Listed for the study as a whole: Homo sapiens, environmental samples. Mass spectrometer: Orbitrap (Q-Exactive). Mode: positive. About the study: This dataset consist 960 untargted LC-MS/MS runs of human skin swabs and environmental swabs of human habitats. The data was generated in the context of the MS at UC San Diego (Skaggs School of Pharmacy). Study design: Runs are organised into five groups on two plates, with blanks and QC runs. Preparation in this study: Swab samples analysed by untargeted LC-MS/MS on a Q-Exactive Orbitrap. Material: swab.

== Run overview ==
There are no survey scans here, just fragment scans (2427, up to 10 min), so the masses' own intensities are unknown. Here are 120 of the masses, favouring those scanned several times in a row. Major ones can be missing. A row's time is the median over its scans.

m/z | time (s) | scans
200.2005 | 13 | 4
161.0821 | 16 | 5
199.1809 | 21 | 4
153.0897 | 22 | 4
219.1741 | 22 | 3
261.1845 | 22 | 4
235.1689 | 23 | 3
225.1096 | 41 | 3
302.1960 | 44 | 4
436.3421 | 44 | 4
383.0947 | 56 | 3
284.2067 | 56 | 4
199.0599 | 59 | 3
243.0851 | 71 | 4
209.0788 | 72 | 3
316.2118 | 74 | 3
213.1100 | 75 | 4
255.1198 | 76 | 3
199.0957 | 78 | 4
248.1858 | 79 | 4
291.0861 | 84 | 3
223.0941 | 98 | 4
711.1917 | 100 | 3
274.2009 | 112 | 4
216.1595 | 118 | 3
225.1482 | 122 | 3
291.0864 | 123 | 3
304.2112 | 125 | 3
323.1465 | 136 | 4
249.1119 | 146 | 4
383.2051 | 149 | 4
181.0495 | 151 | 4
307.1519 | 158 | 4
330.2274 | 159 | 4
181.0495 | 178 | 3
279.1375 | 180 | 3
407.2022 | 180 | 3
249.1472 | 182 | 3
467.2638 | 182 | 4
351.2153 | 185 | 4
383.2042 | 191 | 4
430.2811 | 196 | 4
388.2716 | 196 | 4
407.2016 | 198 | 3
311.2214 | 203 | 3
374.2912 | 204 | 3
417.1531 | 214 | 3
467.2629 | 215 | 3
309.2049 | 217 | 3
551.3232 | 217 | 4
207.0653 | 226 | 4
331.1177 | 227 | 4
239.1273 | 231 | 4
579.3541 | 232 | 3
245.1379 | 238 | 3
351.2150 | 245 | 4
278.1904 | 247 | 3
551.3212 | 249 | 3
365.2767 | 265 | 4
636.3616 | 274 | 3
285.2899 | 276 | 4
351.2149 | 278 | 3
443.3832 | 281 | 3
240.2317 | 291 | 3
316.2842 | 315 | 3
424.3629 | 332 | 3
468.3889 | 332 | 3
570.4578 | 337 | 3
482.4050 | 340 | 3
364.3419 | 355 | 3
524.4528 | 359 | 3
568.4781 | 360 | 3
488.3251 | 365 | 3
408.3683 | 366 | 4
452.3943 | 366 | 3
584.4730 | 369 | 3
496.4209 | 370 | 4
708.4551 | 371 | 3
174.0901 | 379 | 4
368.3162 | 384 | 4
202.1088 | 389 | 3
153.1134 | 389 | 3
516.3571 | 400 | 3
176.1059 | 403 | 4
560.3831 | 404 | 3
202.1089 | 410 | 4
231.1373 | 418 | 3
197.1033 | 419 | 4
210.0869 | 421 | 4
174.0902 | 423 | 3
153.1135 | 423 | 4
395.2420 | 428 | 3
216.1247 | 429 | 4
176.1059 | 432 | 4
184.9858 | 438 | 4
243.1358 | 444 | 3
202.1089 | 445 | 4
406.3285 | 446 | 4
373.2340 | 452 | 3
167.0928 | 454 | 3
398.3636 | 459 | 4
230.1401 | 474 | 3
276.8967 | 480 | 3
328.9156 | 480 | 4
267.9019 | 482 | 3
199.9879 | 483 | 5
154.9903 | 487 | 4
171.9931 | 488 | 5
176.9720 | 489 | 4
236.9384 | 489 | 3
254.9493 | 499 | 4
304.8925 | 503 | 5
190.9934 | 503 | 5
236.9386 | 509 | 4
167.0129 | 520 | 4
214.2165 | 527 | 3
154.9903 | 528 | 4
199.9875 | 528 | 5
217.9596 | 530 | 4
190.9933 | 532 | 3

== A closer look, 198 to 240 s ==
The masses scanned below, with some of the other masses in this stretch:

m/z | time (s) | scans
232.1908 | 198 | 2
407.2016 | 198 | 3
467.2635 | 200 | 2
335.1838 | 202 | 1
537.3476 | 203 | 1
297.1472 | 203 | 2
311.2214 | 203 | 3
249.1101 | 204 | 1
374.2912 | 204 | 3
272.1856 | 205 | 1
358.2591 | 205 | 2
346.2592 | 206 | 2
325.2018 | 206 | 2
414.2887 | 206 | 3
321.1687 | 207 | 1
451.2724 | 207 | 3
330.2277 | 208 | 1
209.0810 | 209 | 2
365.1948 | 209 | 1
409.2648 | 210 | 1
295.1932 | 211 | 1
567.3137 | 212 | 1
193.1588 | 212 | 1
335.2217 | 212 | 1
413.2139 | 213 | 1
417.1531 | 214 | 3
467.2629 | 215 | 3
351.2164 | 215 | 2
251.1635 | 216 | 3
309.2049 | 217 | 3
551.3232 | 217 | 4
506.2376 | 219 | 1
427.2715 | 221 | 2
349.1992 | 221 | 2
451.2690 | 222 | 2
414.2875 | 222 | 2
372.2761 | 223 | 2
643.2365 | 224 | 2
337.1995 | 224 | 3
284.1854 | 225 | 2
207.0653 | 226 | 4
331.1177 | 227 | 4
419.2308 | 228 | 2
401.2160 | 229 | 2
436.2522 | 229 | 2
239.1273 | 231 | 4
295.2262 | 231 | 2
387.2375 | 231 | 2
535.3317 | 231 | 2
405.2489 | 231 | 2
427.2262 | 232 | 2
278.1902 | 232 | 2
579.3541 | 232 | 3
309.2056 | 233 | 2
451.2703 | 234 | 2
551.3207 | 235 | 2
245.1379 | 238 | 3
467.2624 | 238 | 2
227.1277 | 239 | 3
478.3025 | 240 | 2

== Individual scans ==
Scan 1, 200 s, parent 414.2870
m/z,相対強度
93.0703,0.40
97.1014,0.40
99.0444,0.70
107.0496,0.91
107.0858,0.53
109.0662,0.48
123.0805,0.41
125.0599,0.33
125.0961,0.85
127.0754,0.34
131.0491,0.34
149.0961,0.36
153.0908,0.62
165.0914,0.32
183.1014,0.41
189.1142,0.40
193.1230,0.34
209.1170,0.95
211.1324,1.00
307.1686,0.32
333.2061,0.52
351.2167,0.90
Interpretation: Ion formula probably C22H40NO6+. A better scan would help confirm this. Estimated probability 0.68.
Assigned peaks: m/z 93.0703 C7H9+; m/z 97.1014 C7H13+; m/z 99.0444 C5H7O2+; m/z 107.0496 C7H7O+; m/z 107.0858 C8H11+; m/z 123.0805 C8H11O+; m/z 125.0599 C7H9O2+; m/z 125.0961 C8H13O+; m/z 127.0754 C7H11O2+; m/z 131.0491 C9H7O+; m/z 149.0961 C10H13O+; m/z 153.0908 C9H13O2+; m/z 165.0914 C10H13O2+; m/z 183.1014 C10H15O3+; m/z 189.1142 C12H15NO+•; m/z 193.1230 C12H17O2+; m/z 209.1170 C12H17O3+; m/z 211.1324 C12H19O3+; m/z 333.2061 C20H29O4+; m/z 351.2167 C20H31O5+

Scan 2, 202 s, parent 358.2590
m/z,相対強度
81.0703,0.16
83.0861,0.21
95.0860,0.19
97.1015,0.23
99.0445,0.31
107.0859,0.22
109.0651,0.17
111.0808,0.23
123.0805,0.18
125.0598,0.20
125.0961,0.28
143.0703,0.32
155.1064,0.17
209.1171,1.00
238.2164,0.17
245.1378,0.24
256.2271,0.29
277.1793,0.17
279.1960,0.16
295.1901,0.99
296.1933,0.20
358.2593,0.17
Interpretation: Ion formula probably C19H36NO5+. A better scan would help confirm this. Estimated probability 0.79.
Assigned peaks: m/z 81.0703 C6H9+; m/z 83.0861 C6H11+; m/z 95.0860 C7H11+; m/z 97.1015 C7H13+; m/z 99.0445 C5H7O2+; m/z 107.0859 C8H11+; m/z 109.0651 C7H9O+; m/z 111.0808 C7H11O+; m/z 123.0805 C8H11O+; m/z 125.0598 C7H9O2+; m/z 125.0961 C8H13O+; m/z 143.0703 C7H11O3+; m/z 155.1064 C9H15O2+; m/z 238.2164 C15H28NO+; m/z 245.1378 C12H21O5+; m/z 256.2271 C15H30NO2+; m/z 277.1793 C17H25O3+; m/z 279.1960 C17H27O3+; m/z 295.1901 C17H27O4+; m/z 358.2593 C19H36NO5+ (precursor)

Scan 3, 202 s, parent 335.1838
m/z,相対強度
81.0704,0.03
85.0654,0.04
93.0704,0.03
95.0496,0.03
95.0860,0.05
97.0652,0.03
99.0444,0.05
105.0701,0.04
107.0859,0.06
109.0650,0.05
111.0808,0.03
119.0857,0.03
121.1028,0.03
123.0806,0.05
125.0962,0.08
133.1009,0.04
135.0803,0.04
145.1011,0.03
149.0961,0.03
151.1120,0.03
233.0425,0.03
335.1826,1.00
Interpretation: Ion formula probably C17H28NaO5+. A better scan would help confirm this. Estimated probability 0.73.
Assigned peaks: m/z 81.0704 C6H9+; m/z 85.0654 C5H9O+; m/z 93.0704 C7H9+; m/z 95.0496 C6H7O+; m/z 95.0860 C7H11+; m/z 97.0652 C6H9O+; m/z 99.0444 C5H7O2+; m/z 105.0701 C8H9+; m/z 107.0859 C8H11+; m/z 109.0650 C7H9O+; m/z 111.0808 C7H11O+; m/z 119.0857 C9H11+; m/z 123.0806 C8H11O+; m/z 125.0962 C8H13O+; m/z 133.1009 C10H13+; m/z 135.0803 C9H11O+; m/z 145.1011 C11H13+; m/z 149.0961 C10H13O+; m/z 151.1120 C10H15O+; m/z 335.1826 C17H28NaO5+ (precursor)

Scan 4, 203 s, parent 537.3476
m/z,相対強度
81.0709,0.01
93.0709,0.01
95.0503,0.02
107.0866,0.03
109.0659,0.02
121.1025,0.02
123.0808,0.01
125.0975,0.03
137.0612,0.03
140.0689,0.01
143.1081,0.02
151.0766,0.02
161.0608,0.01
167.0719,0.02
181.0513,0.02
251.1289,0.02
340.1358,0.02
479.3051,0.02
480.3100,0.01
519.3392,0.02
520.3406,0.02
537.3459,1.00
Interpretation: Precursor loses H2O to 519.3392. Small ions: 123.0808 C8H11O+. Formula: undetermined. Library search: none.

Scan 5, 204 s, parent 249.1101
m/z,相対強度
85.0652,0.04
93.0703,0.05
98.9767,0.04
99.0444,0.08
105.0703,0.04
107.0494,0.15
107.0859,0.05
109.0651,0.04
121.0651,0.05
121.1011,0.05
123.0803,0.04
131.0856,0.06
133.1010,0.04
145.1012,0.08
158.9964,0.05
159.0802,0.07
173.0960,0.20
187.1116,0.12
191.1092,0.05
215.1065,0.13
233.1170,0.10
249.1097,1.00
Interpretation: Likely formula C12H18O4 ([M+Na]+, ion C12H18NaO4+). A better scan would help confirm this. Estimated probability 0.87.
Assigned peaks: m/z 85.0652 C5H9O+; m/z 93.0703 C7H9+; m/z 99.0444 C5H7O2+; m/z 105.0703 C8H9+; m/z 107.0494 C7H7O+; m/z 107.0859 C8H11+; m/z 109.0651 C7H9O+; m/z 121.0651 C8H9O+; m/z 121.1011 C9H13+; m/z 123.0803 C8H11O+; m/z 131.0856 C10H11+; m/z 133.1010 C10H13+; m/z 145.1012 C11H13+; m/z 159.0802 C11H11O+; m/z 173.0960 C12H13O+; m/z 249.1097 C12H18NaO4+ (precursor)

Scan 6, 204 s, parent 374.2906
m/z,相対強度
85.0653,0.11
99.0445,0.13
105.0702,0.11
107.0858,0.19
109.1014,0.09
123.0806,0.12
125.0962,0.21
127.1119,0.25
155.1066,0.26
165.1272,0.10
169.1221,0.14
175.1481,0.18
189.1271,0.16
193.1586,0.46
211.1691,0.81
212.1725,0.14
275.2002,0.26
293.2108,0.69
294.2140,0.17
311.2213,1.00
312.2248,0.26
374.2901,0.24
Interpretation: Ion formula probably C20H40NO5+. A better scan would help confirm this. Estimated probability 0.86.
Assigned peaks: m/z 85.0653 C5H9O+; m/z 99.0445 C5H7O2+; m/z 105.0702 C8H9+; m/z 107.0858 C8H11+; m/z 109.1014 C8H13+; m/z 123.0806 C8H11O+; m/z 125.0962 C8H13O+; m/z 127.1119 C8H15O+; m/z 155.1066 C9H15O2+; m/z 165.1272 C11H17O+; m/z 169.1221 C10H17O2+; m/z 175.1481 C13H19+; m/z 189.1271 C13H17O+; m/z 193.1586 C13H21O+; m/z 211.1691 C13H23O2+; m/z 275.2002 C18H27O2+; m/z 293.2108 C18H29O3+; m/z 311.2213 C18H31O4+; m/z 374.2901 C20H40NO5+ (precursor)

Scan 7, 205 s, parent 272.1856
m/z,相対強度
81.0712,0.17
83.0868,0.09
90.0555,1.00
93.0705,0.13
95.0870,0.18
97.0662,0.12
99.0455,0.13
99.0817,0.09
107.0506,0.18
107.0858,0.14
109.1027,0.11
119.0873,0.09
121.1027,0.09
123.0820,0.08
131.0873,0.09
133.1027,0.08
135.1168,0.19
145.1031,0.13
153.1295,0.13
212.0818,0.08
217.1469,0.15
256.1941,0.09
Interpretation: Likely formula C14H25NO4 ([M+H]+, ion C14H26NO4+). Estimated probability 0.76. Likely class: Carboxylic acids and derivatives.
Assigned peaks: m/z 90.0555 C3H8NO2+; m/z 93.0705 C7H9+; m/z 107.0858 C8H11+; m/z 135.1168 C10H15+; m/z 217.1469 C14H19NO+•

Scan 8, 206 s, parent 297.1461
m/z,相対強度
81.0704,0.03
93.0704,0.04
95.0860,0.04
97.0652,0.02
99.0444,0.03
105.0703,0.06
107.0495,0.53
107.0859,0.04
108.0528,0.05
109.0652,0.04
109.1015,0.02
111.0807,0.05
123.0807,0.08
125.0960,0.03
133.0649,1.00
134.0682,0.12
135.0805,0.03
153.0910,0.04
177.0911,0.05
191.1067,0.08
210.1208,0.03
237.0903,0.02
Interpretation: Ion formula probably C17H22NaO3+. Another ion of the same compound would help confirm this. Estimated probability 0.66.
Assigned peaks: m/z 105.0703 C8H9+; m/z 107.0495 C7H7O+; m/z 107.0859 C8H11+; m/z 109.0652 C7H9O+; m/z 111.0807 C7H11O+; m/z 123.0807 C8H11O+; m/z 133.0649 C9H9O+; m/z 153.0910 C9H13O2+; m/z 177.0911 C11H13O2+; m/z 191.1067 C12H15O2+

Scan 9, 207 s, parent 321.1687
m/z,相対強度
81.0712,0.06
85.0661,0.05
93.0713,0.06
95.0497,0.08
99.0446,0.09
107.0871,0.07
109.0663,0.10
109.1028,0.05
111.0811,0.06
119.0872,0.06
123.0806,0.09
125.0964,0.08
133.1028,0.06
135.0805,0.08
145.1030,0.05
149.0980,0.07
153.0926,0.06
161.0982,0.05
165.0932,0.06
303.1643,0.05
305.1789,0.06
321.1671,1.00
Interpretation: Small ions: 135.0805 C9H11O+, 125.0964 C8H13O+, 123.0806 C8H11O+, 111.0811 C7H11O+, 99.0446 C5H7O2+, 95.0497 C6H7O+. Formula: undetermined. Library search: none.

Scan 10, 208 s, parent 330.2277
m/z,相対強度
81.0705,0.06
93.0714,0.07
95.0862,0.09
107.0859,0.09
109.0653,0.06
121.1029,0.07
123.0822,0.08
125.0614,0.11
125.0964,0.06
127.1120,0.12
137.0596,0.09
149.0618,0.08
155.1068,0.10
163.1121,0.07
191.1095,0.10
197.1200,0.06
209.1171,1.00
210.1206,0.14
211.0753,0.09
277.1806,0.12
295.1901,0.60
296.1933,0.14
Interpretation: Likely formula C17H28O5 ([M+NH4]+, ion C17H32NO5+). Some main peaks are unassigned, so the spectrum may be mixed.

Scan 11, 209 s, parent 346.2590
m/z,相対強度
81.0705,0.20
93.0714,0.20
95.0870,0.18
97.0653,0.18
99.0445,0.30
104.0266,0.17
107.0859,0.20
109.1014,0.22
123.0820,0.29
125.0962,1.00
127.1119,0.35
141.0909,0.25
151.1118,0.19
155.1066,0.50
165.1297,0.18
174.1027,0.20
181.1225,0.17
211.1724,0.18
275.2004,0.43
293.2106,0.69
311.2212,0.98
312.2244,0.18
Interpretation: Likely formula C18H32O5 ([M+NH4]+, ion C18H36NO5+). Estimated probability 0.88.
Assigned peaks: m/z 81.0705 C6H9+; m/z 97.0653 C6H9O+; m/z 99.0445 C5H7O2+; m/z 104.0266 C7H4O+•; m/z 107.0859 C8H11+; m/z 109.1014 C8H13+; m/z 125.0962 C8H13O+; m/z 127.1119 C8H15O+; m/z 141.0909 C8H13O2+; m/z 151.1118 C10H15O+; m/z 155.1066 C9H15O2+; m/z 181.1225 C11H17O2+; m/z 275.2004 C18H27O2+; m/z 293.2106 C18H29O3+ (loss of 2 H2O + NH3); m/z 311.2212 C18H31O4+ (loss of H2O + NH3)

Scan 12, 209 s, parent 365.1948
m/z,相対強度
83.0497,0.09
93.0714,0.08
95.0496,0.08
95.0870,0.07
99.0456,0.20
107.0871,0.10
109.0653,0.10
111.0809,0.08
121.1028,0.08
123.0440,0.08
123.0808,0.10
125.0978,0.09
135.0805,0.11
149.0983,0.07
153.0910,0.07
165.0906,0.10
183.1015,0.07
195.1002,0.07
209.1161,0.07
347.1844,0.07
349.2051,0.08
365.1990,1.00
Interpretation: Precursor loses H2O to 347.1844. Small ions: 135.0805 C9H11O+, 123.0808 C8H11O+, 123.0440 C7H7O2+, 111.0809 C7H11O+, 109.0653 C7H9O+, 95.0496 C6H7O+, 83.0497 C5H7O+. Formula: undetermined. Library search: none.

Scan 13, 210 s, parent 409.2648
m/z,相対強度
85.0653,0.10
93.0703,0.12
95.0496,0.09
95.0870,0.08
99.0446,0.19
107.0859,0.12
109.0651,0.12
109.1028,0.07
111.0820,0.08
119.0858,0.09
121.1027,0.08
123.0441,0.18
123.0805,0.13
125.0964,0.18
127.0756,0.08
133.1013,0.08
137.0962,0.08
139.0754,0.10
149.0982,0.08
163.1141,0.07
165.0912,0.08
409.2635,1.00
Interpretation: Small ions: 137.0962 C9H13O+, 133.1013 C10H13+, 127.0756 C7H11O2+, 125.0964 C8H13O+, 123.0805 C8H11O+, 123.0441 C7H7O2+, 119.0858 C9H11+, 109.0651 C7H9O+, 107.0859 C8H11+, 99.0446 C5H7O2+, 95.0496 C6H7O+, 93.0703 C7H9+, 85.0653 C5H9O+. Formula: undetermined. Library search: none.

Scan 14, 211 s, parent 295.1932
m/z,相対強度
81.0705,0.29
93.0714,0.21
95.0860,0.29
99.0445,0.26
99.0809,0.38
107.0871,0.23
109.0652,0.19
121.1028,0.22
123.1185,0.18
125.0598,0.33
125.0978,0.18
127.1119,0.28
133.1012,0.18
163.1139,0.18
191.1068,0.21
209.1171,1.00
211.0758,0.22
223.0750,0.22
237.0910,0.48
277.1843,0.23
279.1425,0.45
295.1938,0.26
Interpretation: Small ions: 133.1012 C10H13+, 95.0860 C7H11+, 81.0705 C6H9+. Formula: undetermined. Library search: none.

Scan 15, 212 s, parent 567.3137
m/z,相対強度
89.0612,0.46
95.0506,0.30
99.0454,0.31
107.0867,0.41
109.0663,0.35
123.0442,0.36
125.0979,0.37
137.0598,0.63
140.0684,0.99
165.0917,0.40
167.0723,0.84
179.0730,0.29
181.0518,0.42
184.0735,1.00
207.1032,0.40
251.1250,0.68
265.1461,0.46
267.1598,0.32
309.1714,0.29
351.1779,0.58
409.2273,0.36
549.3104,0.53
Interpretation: Small ions: 165.0917 C10H13O2+, 123.0442 C7H7O2+. Formula: undetermined. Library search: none.

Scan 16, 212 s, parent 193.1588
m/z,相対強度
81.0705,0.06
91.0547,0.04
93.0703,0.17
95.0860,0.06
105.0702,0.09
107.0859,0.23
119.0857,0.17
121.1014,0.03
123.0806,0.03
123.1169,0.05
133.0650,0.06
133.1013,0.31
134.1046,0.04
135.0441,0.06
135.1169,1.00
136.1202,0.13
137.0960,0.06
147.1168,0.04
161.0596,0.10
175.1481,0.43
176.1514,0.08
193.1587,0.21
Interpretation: Likely formula C13H20O ([M+H]+, ion C13H21O+). Estimated probability 0.80.
Assigned peaks: m/z 81.0705 C6H9+; m/z 93.0703 C7H9+; m/z 95.0860 C7H11+ (loss of C6H10O); m/z 105.0702 C8H9+ (loss of C5H12O); m/z 107.0859 C8H11+ (loss of C5H10O); m/z 119.0857 C9H11+ (loss of C4H10O); m/z 123.1169 C9H15+ (loss of C4H6O); m/z 133.1013 C10H13+ (loss of C3H8O); m/z 135.1169 C10H15+ (loss of C3H6O); m/z 137.0960 C9H13O+ (loss of C4H8); m/z 147.1168 C11H15+ (loss of C2H6O); m/z 175.1481 C13H19+ (loss of H2O); m/z 193.1587 C13H21O+ (precursor)
Possible structures for C13H20O [M+H]+ (probability): 10% Ionone, CC(=O)C=CC1C(C)=CCCC1(C)C; 5% 1-(3-methyl-6-prop-1-en-2-ylcyclohex-2-en-1-yl)propan-2-one, C=C(C)C1CCC(C)=CC1CC(C)=O; 4% pseudoionone, CC(=O)C=CC=C(C)CCC=C(C)C; 81% something else

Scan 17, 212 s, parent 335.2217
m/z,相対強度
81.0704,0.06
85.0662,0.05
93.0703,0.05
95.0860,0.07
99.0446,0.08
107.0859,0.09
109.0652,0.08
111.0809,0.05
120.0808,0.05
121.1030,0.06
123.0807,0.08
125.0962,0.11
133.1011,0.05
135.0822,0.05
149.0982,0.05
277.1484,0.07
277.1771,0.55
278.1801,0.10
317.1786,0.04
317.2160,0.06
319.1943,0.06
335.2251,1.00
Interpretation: Small ions: 133.1011 C10H13+, 125.0962 C8H13O+, 123.0807 C8H11O+, 120.0808 C8H10N+, 111.0809 C7H11O+, 109.0652 C7H9O+, 107.0859 C8H11+, 99.0446 C5H7O2+, 95.0860 C7H11+, 93.0703 C7H9+, 81.0704 C6H9+. Formula: undetermined. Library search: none.

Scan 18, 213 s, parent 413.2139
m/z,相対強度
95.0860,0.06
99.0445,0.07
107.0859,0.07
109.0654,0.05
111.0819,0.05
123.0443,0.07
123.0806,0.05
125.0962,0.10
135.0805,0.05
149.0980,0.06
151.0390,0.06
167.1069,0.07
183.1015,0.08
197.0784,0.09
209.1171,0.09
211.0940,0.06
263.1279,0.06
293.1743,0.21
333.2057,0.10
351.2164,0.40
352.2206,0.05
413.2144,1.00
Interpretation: Likely formula C19H34O8 ([M+Na]+, ion C19H34NaO8+). Another ion of the same compound would help confirm this. Estimated probability 0.90.
Assigned peaks: m/z 95.0860 C7H11+; m/z 99.0445 C5H7O2+; m/z 107.0859 C8H11+; m/z 109.0654 C7H9O+; m/z 123.0443 C7H7O2+; m/z 123.0806 C8H11O+; m/z 125.0962 C8H13O+; m/z 135.0805 C9H11O+; m/z 151.0390 C8H7O3+; m/z 167.1069 C10H15O2+; m/z 183.1015 C10H15O3+; m/z 197.0784 C8H14NaO4+; m/z 209.1171 C12H17O3+; m/z 211.0940 C9H16NaO4+; m/z 293.1743 C17H25O4+; m/z 413.2144 C19H34NaO8+ (precursor)

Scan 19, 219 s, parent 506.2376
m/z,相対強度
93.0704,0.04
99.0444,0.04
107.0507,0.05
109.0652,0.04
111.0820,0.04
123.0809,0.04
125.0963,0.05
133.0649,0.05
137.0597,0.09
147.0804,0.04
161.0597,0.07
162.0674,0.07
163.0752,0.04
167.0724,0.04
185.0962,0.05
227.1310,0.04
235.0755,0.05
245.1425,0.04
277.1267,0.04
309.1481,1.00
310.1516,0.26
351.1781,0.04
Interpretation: Likely formula C26H32O9 ([M+NH4]+, ion C26H36NO9+). Estimated probability 0.96.
Assigned peaks: m/z 109.0652 C7H9O+; m/z 123.0809 C8H11O+; m/z 125.0963 C8H13O+; m/z 133.0649 C9H9O+; m/z 137.0597 C8H9O2+; m/z 147.0804 C10H11O+; m/z 161.0597 C10H9O2+; m/z 163.0752 C10H11O2+; m/z 185.0962 C13H13O+; m/z 235.0755 C16H11O2+; m/z 309.1481 C20H21O3+

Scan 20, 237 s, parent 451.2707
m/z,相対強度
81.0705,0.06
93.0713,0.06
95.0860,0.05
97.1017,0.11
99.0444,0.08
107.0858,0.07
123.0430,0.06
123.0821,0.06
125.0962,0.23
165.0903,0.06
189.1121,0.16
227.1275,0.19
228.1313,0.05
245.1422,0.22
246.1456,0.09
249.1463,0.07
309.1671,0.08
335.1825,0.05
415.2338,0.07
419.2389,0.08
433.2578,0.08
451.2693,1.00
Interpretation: Small ions: 125.0962 C8H13O+, 107.0858 C8H11+, 99.0444 C5H7O2+, 97.1017 C7H13+, 95.0860 C7H11+, 81.0705 C6H9+. Formula: undetermined. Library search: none.

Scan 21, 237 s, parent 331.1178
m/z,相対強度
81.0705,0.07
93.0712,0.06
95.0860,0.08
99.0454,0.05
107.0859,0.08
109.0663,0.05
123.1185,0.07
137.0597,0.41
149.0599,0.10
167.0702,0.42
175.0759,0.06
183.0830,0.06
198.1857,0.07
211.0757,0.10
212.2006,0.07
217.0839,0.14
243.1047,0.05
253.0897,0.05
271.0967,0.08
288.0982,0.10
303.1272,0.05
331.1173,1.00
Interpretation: Likely formula C18H18O6 ([M+H]+, ion C18H19O6+). Estimated probability 0.79.
Assigned peaks: m/z 81.0705 C6H9+; m/z 95.0860 C7H11+; m/z 107.0859 C8H11+; m/z 137.0597 C8H9O2+; m/z 149.0599 C9H9O2+; m/z 167.0702 C9H11O3+; m/z 175.0759 C11H11O2+; m/z 211.0757 C14H11O2+; m/z 271.0967 C16H15O4+ (loss of C2H4O2); m/z 288.0982 C16H16O5+•; m/z 331.1173 C18H19O6+ (precursor)

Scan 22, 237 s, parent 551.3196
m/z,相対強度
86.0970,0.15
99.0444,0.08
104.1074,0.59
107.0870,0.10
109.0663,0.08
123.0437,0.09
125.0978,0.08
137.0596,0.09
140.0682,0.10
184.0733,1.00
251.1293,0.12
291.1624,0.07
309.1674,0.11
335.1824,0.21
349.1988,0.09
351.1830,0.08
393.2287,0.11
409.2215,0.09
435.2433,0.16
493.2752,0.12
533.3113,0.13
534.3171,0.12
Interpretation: Precursor loses H2O to 533.3113. Small ions: 104.1074 C5H14NO+, 99.0444 C5H7O2+, 86.0970 C5H12N+. Often a marker: 104.1074 (choline); isomers are possible. Formula: undetermined. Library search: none.

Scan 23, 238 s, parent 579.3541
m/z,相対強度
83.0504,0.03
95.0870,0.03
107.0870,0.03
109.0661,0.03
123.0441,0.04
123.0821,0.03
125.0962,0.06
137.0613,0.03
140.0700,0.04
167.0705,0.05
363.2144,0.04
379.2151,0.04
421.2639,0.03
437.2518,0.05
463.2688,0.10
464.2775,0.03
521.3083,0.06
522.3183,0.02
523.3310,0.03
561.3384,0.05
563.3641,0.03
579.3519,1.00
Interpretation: Ion formula probably C32H51O9+. A better scan would help confirm this.

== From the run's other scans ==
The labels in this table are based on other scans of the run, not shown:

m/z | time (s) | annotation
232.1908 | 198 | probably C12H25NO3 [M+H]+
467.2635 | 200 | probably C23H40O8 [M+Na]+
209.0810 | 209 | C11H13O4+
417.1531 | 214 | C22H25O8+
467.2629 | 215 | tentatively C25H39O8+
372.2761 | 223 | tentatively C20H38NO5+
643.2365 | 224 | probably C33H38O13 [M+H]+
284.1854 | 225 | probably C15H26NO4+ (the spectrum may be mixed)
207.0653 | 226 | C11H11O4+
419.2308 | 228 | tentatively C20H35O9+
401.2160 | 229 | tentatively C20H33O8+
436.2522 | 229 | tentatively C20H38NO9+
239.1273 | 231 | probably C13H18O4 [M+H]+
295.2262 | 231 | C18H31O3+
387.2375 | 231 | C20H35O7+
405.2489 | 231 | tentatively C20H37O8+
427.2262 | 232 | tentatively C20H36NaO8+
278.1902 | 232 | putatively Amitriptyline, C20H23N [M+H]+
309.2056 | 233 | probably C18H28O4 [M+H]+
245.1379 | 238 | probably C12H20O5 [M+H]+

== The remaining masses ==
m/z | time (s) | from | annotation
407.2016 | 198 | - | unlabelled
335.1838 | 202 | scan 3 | tentatively C17H28NaO5+
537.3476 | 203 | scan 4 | unlabelled
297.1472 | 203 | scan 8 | tentatively C17H22NaO3+
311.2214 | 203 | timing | probably [M+H-H2O]+ of the molecule that gives 346.2592 (C18H32O5)
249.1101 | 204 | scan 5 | probably C12H18O4 [M+Na]+
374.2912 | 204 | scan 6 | tentatively C20H40NO5+
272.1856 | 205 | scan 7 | probably C14H25NO4 [M+H]+
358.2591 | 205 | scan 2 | tentatively C19H36NO5+
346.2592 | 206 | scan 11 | probably C18H32O5 [M+NH4]+
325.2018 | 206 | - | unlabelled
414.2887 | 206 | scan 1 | tentatively C22H40NO6+
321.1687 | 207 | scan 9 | unlabelled
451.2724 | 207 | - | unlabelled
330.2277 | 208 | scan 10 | probably C17H28O5 [M+NH4]+ (the spectrum may be mixed)
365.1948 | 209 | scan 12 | unlabelled
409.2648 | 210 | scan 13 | unlabelled
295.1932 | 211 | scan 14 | unlabelled
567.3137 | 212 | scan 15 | unlabelled
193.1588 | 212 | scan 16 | probably C13H20O [M+H]+
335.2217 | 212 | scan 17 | unlabelled
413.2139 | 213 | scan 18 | probably C19H34O8 [M+Na]+
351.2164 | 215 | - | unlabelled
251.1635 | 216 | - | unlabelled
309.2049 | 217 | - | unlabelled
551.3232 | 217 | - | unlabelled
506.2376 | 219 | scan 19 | probably C26H32O9 [M+NH4]+
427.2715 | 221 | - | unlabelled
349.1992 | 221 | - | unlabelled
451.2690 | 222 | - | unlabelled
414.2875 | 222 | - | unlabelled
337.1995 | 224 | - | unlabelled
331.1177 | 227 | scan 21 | probably C18H18O6 [M+H]+
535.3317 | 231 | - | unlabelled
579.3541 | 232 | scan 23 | tentatively C32H51O9+
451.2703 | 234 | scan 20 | unlabelled
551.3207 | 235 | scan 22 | unlabelled
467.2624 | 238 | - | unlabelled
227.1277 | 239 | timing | probably [M+H-H2O]+ of the molecule that gives 245.1379 (C12H20O5)
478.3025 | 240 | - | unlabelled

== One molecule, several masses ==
- At 206 s, 2 masses probably come from one molecule, C18H32O5: 346.2592 [M+NH4]+ and 311.2214 [M+H-H2O]+.
- At 238 s, 2 masses probably come from one molecule, C12H20O5: 245.1379 [M+H]+ and 227.1277 [M+H-H2O]+.